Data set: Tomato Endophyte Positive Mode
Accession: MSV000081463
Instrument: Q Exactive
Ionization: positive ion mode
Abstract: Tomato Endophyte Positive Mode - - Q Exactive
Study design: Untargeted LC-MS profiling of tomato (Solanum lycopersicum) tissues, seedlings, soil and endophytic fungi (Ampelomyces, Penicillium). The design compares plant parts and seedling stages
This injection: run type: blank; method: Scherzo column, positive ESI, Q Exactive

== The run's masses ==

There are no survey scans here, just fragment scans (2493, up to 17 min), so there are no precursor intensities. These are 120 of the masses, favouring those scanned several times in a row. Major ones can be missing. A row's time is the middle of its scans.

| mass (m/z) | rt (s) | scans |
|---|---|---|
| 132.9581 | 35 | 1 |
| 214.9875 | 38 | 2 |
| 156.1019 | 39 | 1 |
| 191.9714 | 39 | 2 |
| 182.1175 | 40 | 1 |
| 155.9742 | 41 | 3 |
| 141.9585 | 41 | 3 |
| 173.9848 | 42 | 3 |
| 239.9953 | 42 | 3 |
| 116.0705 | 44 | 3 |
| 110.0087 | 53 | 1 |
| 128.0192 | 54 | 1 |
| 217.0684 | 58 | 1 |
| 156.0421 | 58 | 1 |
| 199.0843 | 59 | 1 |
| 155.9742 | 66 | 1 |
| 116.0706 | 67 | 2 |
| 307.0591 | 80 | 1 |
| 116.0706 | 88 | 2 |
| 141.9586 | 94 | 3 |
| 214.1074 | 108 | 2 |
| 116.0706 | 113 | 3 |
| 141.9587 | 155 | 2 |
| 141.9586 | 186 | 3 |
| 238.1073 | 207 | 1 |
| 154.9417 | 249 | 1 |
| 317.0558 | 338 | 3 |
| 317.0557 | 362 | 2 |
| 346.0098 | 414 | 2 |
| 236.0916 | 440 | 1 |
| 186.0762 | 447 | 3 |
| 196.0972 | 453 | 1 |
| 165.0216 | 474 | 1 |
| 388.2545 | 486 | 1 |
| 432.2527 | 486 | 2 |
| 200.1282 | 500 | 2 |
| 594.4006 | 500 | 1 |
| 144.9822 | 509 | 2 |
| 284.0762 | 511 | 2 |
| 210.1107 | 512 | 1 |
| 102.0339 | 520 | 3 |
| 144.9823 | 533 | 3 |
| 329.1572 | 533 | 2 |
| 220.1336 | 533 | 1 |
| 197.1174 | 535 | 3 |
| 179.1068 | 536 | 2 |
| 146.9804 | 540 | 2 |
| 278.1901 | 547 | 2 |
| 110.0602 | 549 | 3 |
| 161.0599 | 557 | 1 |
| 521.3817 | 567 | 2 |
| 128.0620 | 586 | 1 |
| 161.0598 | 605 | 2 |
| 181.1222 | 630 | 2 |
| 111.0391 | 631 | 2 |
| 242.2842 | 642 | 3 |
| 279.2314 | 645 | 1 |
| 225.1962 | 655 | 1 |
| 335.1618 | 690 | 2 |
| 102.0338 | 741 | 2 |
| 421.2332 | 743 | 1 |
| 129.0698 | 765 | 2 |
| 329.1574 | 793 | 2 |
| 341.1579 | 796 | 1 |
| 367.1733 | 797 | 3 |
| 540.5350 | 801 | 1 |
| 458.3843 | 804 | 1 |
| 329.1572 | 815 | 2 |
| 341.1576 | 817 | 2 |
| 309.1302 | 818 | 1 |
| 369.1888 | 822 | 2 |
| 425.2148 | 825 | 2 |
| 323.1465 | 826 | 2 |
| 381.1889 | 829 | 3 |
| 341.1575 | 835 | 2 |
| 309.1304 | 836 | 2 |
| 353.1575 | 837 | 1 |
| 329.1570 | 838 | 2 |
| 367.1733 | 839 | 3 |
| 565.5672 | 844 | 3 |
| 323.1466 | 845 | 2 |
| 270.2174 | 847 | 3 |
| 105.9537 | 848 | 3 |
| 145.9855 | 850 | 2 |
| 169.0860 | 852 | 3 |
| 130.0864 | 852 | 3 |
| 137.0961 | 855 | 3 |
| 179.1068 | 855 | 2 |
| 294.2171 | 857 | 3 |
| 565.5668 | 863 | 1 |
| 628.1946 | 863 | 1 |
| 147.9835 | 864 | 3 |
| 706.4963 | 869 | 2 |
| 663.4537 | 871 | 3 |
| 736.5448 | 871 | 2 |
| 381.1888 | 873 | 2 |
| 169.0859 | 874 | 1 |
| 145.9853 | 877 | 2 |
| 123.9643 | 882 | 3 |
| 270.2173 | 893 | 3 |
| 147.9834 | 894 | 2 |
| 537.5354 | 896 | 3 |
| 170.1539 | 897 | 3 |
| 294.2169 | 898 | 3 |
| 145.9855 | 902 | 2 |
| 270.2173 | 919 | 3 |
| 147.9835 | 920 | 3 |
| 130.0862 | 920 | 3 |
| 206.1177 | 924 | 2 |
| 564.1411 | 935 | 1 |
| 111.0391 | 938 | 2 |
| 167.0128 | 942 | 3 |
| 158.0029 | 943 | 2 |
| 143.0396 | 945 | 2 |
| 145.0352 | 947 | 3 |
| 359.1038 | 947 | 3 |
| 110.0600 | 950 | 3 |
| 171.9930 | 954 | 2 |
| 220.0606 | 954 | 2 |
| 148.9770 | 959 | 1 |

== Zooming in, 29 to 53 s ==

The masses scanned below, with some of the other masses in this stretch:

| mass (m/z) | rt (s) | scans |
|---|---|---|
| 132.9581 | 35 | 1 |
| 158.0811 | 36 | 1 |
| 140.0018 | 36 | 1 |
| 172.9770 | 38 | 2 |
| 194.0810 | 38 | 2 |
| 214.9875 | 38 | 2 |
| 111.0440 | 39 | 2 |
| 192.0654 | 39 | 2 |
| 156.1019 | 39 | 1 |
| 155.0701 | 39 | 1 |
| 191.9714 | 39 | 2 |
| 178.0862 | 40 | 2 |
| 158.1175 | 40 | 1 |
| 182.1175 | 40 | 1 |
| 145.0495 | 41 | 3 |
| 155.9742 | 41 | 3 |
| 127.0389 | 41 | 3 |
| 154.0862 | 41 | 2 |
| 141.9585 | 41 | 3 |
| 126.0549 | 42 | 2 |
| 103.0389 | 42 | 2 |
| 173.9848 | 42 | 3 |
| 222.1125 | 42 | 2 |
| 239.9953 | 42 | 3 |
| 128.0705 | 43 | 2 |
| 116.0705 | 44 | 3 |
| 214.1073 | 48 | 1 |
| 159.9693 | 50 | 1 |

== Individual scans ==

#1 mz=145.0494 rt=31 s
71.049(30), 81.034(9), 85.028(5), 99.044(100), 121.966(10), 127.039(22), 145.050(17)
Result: Ion formula C6H9O4+; adduct and structure open.
Peak assignments:
  m/z 145.050 precursor
  m/z 127.039 C6H7O3+ (H2O lost)
  m/z 99.044 C5H7O2+ (CH2O2 lost)
  m/z 85.028 C4H5O2+ (C2H4O2 lost)
  m/z 81.034 C5H5O+ (CH2O2 + H2O lost)
  m/z 71.049 C4H7O+ (C2H2O3 lost)

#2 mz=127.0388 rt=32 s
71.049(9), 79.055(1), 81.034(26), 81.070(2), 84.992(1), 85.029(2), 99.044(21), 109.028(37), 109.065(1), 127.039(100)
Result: Ion formula C6H7O3+; adduct and structure open.
Peak assignments:
  m/z 127.039 precursor
  m/z 109.028 C6H5O2+ (H2O lost)
  m/z 99.044 C5H7O2+ (CO lost)
  m/z 85.029 C4H5O2+ (C2H2O lost)
  m/z 81.034 C5H5O+ (CH2O2 lost)
  m/z 71.049 C4H7O+ (C2O2 lost)

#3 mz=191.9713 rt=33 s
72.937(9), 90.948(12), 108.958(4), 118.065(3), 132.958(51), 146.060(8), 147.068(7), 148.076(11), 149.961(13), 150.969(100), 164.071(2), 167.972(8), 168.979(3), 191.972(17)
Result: Likely inorganic or metal-containing ion.

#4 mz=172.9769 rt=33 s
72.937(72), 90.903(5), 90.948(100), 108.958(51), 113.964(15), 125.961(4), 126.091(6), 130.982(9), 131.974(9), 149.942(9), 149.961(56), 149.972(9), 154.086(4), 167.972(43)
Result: Likely inorganic or metal-containing ion.

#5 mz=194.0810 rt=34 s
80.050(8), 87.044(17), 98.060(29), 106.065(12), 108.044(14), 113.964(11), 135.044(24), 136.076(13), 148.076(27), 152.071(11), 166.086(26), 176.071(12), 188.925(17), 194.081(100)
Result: Ion formula C10H12NO3+; adduct and structure open.
Peak assignments:
  m/z 194.081 precursor
  m/z 176.071 C10H10NO2+ (H2O lost)
  m/z 166.086 C9H12NO2+ (CO lost)
  m/z 152.071 C8H10NO2+ (C2H2O lost)
  m/z 148.076 C9H10NO+ (CH2O2 lost)
  m/z 136.076 C8H10NO+ (C2H2O2 lost)
  m/z 135.044 C8H7O2+ (C2H5NO lost)
  m/z 108.044 C6H6NO+ (C4H6O2 lost)
  m/z 106.065 C7H8N+ (C3H4O3 lost)
  m/z 98.060 C5H8NO+ (C5H4O2 lost)
  m/z 87.044 C4H7O2+
  m/z 80.050 C5H6N+

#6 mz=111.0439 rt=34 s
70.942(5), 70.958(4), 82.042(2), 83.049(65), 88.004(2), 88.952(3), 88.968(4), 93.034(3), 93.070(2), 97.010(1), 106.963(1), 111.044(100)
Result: C6H7O2+; most likely C6H6O2 as [M+H]+. No structure assigned.
Ranked candidates for C6H6O2 [M+H]+:
  Hydroquinone, Oc1ccc(O)cc1: 9%
  Resorcinol, Oc1cccc(O)c1: 6%
  Catechol, Oc1ccccc1O: 6%
  5-Methylfurfural, Cc1ccc(C=O)o1: 4%
  other: 75%
Peak assignments:
  m/z 111.044 precursor
  m/z 93.034 C6H5O+ (H2O lost)
  m/z 83.049 C5H7O+ (CO lost)

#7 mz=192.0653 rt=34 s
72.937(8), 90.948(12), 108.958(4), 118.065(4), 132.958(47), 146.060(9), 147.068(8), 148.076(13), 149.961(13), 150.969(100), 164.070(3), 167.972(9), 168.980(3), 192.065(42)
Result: Ion formula C10H10NO3+; adduct and structure open. A better scan would help confirm this. Much of the strong signal is not assigned to this ion.

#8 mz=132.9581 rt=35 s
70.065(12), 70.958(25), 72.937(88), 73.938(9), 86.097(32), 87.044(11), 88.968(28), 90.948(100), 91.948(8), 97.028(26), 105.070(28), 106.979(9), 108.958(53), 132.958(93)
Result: Likely inorganic or metal-containing ion.

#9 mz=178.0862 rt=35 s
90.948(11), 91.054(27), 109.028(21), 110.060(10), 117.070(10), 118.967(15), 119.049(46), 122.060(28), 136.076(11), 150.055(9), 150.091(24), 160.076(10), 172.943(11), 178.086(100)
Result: Ion formula C10H12NO2+; adduct and structure open.
Ranked candidates for C10H13NO3 [M+H-H2O]+:
  N-Acetyldopamine, CC(=O)NCCc1ccc(O)c(O)c1: 29%
  other: 71%
Peak assignments:
  m/z 178.086 precursor
  m/z 160.076 C10H10NO+ (H2O lost)
  m/z 150.091 C9H12NO+ (CO lost)
  m/z 150.055 C8H8NO2+ (C2H4 lost)
  m/z 136.076 C8H10NO+ (C2H2O lost)
  m/z 122.060 C7H8NO+ (C3H4O lost)
  m/z 119.049 C8H7O+ (C2H5NO lost)
  m/z 117.070 C9H9+ (CH3NO2 lost)
  m/z 110.060 C6H8NO+ (C4H4O lost)
  m/z 109.028 C6H5O2+ (C4H7N lost)
  m/z 91.054 C7H7+ (C3H5NO2 lost)

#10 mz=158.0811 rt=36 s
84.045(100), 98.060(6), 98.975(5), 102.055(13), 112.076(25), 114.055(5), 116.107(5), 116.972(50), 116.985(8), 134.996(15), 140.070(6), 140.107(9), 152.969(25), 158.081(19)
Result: Ion formula C7H12NO3+; adduct and structure open.
Peak assignments:
  m/z 158.081 precursor
  m/z 140.070 C7H10NO2+ (H2O lost)
  m/z 114.055 C5H8NO2+ (C2H4O lost)
  m/z 112.076 C6H10NO+ (CH2O2 lost)
  m/z 102.055 C4H8NO2+ (C3H4O lost)
  m/z 98.060 C5H8NO+ (C2H4O2 lost)
  m/z 84.045 C4H6NO+ (C3H6O2 lost)

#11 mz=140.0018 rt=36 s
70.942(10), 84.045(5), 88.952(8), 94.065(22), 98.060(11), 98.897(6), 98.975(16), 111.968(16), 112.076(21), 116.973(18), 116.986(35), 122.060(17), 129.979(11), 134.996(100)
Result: Best ion formula, uncertain: C2H6NO4S+. This spectrum alone may not be enough to confirm it. Much of the strong signal is not assigned to this ion.

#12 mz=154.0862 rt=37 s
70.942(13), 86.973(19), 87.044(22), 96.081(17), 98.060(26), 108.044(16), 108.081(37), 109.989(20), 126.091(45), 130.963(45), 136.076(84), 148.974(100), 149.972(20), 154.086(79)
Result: Ion formula C8H12NO2+; adduct and structure open.
Peak assignments:
  m/z 154.086 precursor
  m/z 136.076 C8H10NO+ (H2O lost)
  m/z 126.091 C7H12NO+ (CO lost)
  m/z 108.081 C7H10N+ (CH2O2 lost)
  m/z 108.044 C6H6NO+ (C2H6O lost)
  m/z 98.060 C5H8NO+ (C3H4O lost)
  m/z 96.081 C6H10N+ (C2H2O2 lost)
  m/z 87.044 C4H7O2+ (C4H5N lost)

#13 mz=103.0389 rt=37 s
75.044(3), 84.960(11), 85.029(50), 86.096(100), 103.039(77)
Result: Neutral losses: H2O to 85.029. Fragments with one fitting formula: 85.029 C4H5O2+.

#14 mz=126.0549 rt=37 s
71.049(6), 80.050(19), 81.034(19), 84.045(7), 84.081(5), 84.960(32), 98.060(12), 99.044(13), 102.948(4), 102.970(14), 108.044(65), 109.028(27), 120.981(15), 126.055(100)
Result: C6H8NO2+; most likely C6H7NO2 as [M+H]+. No structure assigned. Likely class: Phenols.
Ranked candidates for C6H7NO2 [M+H]+:
  4-aminobenzene-1,3-diol, Nc1ccc(O)cc1O: 7%
  4-Aminocatechol, Nc1ccc(O)c(O)c1: 7%
  3-aminobenzene-1,2-diol, Nc1cccc(O)c1O: 7%
  2-aminobenzene-1,3-diol, Nc1c(O)cccc1O: 5%
  aminohydroquinone, Nc1cc(O)ccc1O: 4%
  other: 70%
Peak assignments:
  m/z 126.055 precursor
  m/z 109.028 C6H5O2+ (NH3 lost)
  m/z 108.044 C6H6NO+ (H2O lost)
  m/z 99.044 C5H7O2+ (HCN lost)
  m/z 98.060 C5H8NO+ (CO lost)
  m/z 84.045 C4H6NO+ (C2H2O lost)
  m/z 81.034 C5H5O+ (CH3NO lost)
  m/z 80.050 C5H6N+ (CH2O2 lost)
  m/z 71.049 C4H7O+ (C2HNO lost)

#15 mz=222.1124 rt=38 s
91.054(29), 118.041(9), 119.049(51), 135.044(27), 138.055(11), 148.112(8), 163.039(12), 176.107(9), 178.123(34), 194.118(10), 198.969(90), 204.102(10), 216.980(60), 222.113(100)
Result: Ion formula C12H16NO3+; adduct and structure open.
Peak assignments:
  m/z 222.113 precursor
  m/z 204.102 C12H14NO2+ (H2O lost)
  m/z 194.118 C11H16NO2+ (CO lost)
  m/z 178.123 C11H16NO+ (CO2 lost)
  m/z 176.107 C11H14NO+ (CH2O2 lost)
  m/z 163.039 C9H7O3+ (C3H9N lost)
  m/z 148.112 C10H14N+ (C2H2O3 lost)
  m/z 138.055 C7H8NO2+ (C5H8O lost)
  m/z 135.044 C8H7O2+ (C4H9NO lost)
  m/z 119.049 C8H7O+
  m/z 118.041 C8H6O+•
  m/z 91.054 C7H7+

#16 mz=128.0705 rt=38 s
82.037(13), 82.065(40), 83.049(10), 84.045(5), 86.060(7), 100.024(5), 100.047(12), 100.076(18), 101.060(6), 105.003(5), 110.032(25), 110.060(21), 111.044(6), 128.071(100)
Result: Ion formula C6H10NO2+; adduct and structure open.
Peak assignments:
  m/z 128.071 precursor
  m/z 111.044 C6H7O2+ (NH3 lost)
  m/z 110.060 C6H8NO+ (H2O lost)
  m/z 101.060 C5H9O2+ (HCN lost)
  m/z 100.076 C5H10NO+ (CO lost)
  m/z 86.060 C4H8NO+ (C2H2O lost)
  m/z 84.045 C4H6NO+ (C2H4O lost)
  m/z 83.049 C5H7O+ (CH3NO lost)
  m/z 82.065 C5H8N+ (CH2O2 lost)

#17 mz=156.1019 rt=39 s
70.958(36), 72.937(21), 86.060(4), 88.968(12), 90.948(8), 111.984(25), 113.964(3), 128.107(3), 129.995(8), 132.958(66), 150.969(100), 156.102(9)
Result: Ion formula C8H14NO2+; adduct and structure open. Much of the strong signal is not assigned to this ion.

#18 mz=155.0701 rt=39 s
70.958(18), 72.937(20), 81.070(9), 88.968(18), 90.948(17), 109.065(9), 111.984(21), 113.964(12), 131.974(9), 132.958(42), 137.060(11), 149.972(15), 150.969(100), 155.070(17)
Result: Best ion formula, uncertain: C8H11O3+. Much of the strong signal is not assigned to this ion.

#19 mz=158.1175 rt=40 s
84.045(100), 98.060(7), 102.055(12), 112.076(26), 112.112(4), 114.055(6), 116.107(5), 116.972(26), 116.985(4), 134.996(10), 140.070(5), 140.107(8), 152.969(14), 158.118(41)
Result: C8H16NO2+; most likely C8H15NO2 as [M+H]+. No structure assigned.
Ranked candidates for C8H15NO2 [M+H]+:
  4,4-Diethoxybutanenitrile, CCOC(CCC#N)OCC: 19%
  other: 81%
Peak assignments:
  m/z 158.118 precursor
  m/z 140.107 C8H14NO+ (H2O lost)
  m/z 116.107 C6H14NO+ (C2H2O lost)
  m/z 114.055 C5H8NO2+ (C3H8 lost)
  m/z 112.112 C7H14N+ (CH2O2 lost)
  m/z 112.076 C6H10NO+ (C2H6O lost)
  m/z 102.055 C4H8NO2+ (C4H8 lost)
  m/z 98.060 C5H8NO+ (C3H8O lost)
  m/z 84.045 C4H6NO+ (C4H10O lost)

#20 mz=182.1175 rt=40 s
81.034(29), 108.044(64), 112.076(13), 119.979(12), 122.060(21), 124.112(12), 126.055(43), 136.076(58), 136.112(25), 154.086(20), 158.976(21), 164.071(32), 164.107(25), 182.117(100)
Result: C10H16NO2+; most likely C10H15NO2 as [M+H]+. No structure assigned.
Ranked candidates for C10H15NO2 [M+H]+:
  1-butylpyrraline, CCCCn1c(C=O)ccc1CO: 8%
  Phlebopine A, CC(C)Cn1c(C=O)ccc1CO: 4%
  other: 88%
Peak assignments:
  m/z 182.117 precursor
  m/z 164.107 C10H14NO+ (H2O lost)
  m/z 154.086 C8H12NO2+ (C2H4 lost)
  m/z 136.112 C9H14N+ (CH2O2 lost)
  m/z 136.076 C8H10NO+ (C2H6O lost)
  m/z 126.055 C6H8NO2+ (C4H8 lost)
  m/z 124.112 C8H14N+ (C2H2O2 lost)
  m/z 122.060 C7H8NO+ (C3H8O lost)
  m/z 112.076 C6H10NO+ (C4H6O lost)
  m/z 108.044 C6H6NO+ (C4H10O lost)
  m/z 81.034 C5H5O+

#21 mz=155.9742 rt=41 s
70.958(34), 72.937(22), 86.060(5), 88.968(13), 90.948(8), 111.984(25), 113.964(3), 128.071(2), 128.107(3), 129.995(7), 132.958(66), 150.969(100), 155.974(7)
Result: Likely inorganic or metal-containing ion.

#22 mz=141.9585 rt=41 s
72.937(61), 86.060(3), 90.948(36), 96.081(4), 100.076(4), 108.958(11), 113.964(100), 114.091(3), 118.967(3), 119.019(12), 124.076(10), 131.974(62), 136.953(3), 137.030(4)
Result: Likely inorganic or metal-containing ion.

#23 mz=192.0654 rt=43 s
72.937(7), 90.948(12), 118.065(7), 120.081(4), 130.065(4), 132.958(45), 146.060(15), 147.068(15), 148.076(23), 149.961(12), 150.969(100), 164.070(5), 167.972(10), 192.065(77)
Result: C10H10NO3+; most likely C10H9NO3 as [M+H]+. No structure assigned. Much of the strong signal is not assigned to this ion.

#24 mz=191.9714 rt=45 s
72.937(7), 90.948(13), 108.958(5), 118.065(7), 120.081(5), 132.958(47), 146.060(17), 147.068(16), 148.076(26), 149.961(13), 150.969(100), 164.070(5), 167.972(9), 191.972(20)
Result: Neutral losses: C2H2O to 149.961.

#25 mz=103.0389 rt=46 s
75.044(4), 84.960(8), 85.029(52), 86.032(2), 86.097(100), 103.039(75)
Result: Neutral losses: H2O to 85.029. Fragments with one fitting formula: 85.029 C4H5O2+.

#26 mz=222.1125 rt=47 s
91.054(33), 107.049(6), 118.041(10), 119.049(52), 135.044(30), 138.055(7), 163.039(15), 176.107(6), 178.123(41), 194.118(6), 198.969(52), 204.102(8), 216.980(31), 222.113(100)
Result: Ion formula C12H16NO3+; adduct and structure open.
Peak assignments:
  m/z 222.113 precursor
  m/z 204.102 C12H14NO2+ (H2O lost)
  m/z 194.118 C11H16NO2+ (CO lost)
  m/z 178.123 C11H16NO+ (CO2 lost)
  m/z 176.107 C11H14NO+ (CH2O2 lost)
  m/z 163.039 C9H7O3+ (C3H9N lost)
  m/z 138.055 C7H8NO2+ (C5H8O lost)
  m/z 135.044 C8H7O2+ (C4H9NO lost)
  m/z 119.049 C8H7O+
  m/z 118.041 C8H6O+•
  m/z 107.049 C7H7O+
  m/z 91.054 C7H7+

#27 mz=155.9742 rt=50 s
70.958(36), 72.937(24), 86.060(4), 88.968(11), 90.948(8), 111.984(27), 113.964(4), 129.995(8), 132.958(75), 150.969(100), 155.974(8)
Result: Likely inorganic or metal-containing ion.

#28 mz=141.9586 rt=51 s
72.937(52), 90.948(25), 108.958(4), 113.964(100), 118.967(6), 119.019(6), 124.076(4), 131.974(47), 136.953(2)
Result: Likely inorganic or metal-containing ion.

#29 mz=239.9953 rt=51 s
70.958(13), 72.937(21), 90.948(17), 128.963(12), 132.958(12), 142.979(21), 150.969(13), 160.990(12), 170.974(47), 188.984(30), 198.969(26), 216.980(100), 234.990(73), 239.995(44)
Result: Likely inorganic or metal-containing ion.

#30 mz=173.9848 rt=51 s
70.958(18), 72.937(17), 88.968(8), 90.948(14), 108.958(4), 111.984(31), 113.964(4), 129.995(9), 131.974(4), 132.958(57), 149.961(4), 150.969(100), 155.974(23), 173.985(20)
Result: Likely inorganic or metal-containing ion.

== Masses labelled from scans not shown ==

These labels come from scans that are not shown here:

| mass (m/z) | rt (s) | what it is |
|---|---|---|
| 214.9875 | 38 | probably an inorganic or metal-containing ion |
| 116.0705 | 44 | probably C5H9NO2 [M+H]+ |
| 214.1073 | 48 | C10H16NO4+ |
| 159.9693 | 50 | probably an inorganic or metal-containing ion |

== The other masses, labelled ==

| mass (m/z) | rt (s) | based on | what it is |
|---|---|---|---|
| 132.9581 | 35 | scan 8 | probably an inorganic or metal-containing ion |
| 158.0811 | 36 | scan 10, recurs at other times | C7H12NO3+ (perhaps background, or a peak's tail) |
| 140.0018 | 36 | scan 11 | tentatively C2H6NO4S+ (the spectrum may be mixed) |
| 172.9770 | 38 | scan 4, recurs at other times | probably an inorganic or metal-containing ion (perhaps background, or a peak's tail) |
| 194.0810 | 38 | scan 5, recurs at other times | C10H12NO3+ (perhaps background, or a peak's tail) |
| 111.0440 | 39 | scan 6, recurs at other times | probably C6H6O2 [M+H]+ (perhaps background, or a peak's tail) |
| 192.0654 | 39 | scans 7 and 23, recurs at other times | probably C10H9NO3 [M+H]+ (the spectrum may be mixed) (perhaps background, or a peak's tail) |
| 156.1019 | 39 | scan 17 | probably C8H14NO2+ (the spectrum may be mixed) |
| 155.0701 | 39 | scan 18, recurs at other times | tentatively C8H11O3+ (the spectrum may be mixed) (perhaps background, or a peak's tail) |
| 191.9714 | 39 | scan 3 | probably an inorganic or metal-containing ion |
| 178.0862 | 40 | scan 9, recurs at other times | C10H12NO2+ (perhaps background, or a peak's tail) |
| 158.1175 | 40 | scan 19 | probably C8H15NO2 [M+H]+ |
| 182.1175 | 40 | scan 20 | probably C10H15NO2 [M+H]+ |
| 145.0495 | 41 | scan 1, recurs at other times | C6H9O4+ (perhaps background, or a peak's tail) |
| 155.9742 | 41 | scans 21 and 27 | probably an inorganic or metal-containing ion |
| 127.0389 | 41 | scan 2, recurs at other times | C6H7O3+ (perhaps background, or a peak's tail) |
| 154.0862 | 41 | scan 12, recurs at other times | C8H12NO2+ (perhaps background, or a peak's tail) |
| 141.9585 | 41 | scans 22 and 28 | probably an inorganic or metal-containing ion |
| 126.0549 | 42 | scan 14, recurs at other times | probably C6H7NO2 [M+H]+ (perhaps background, or a peak's tail) |
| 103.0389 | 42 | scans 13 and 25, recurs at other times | unlabelled (perhaps background, or a peak's tail) |
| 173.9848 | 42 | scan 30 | probably an inorganic or metal-containing ion |
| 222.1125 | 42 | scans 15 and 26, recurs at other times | C12H16NO3+ (perhaps background, or a peak's tail) |
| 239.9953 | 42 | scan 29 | probably an inorganic or metal-containing ion |
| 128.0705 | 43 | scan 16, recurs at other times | C6H10NO2+ (perhaps background, or a peak's tail) |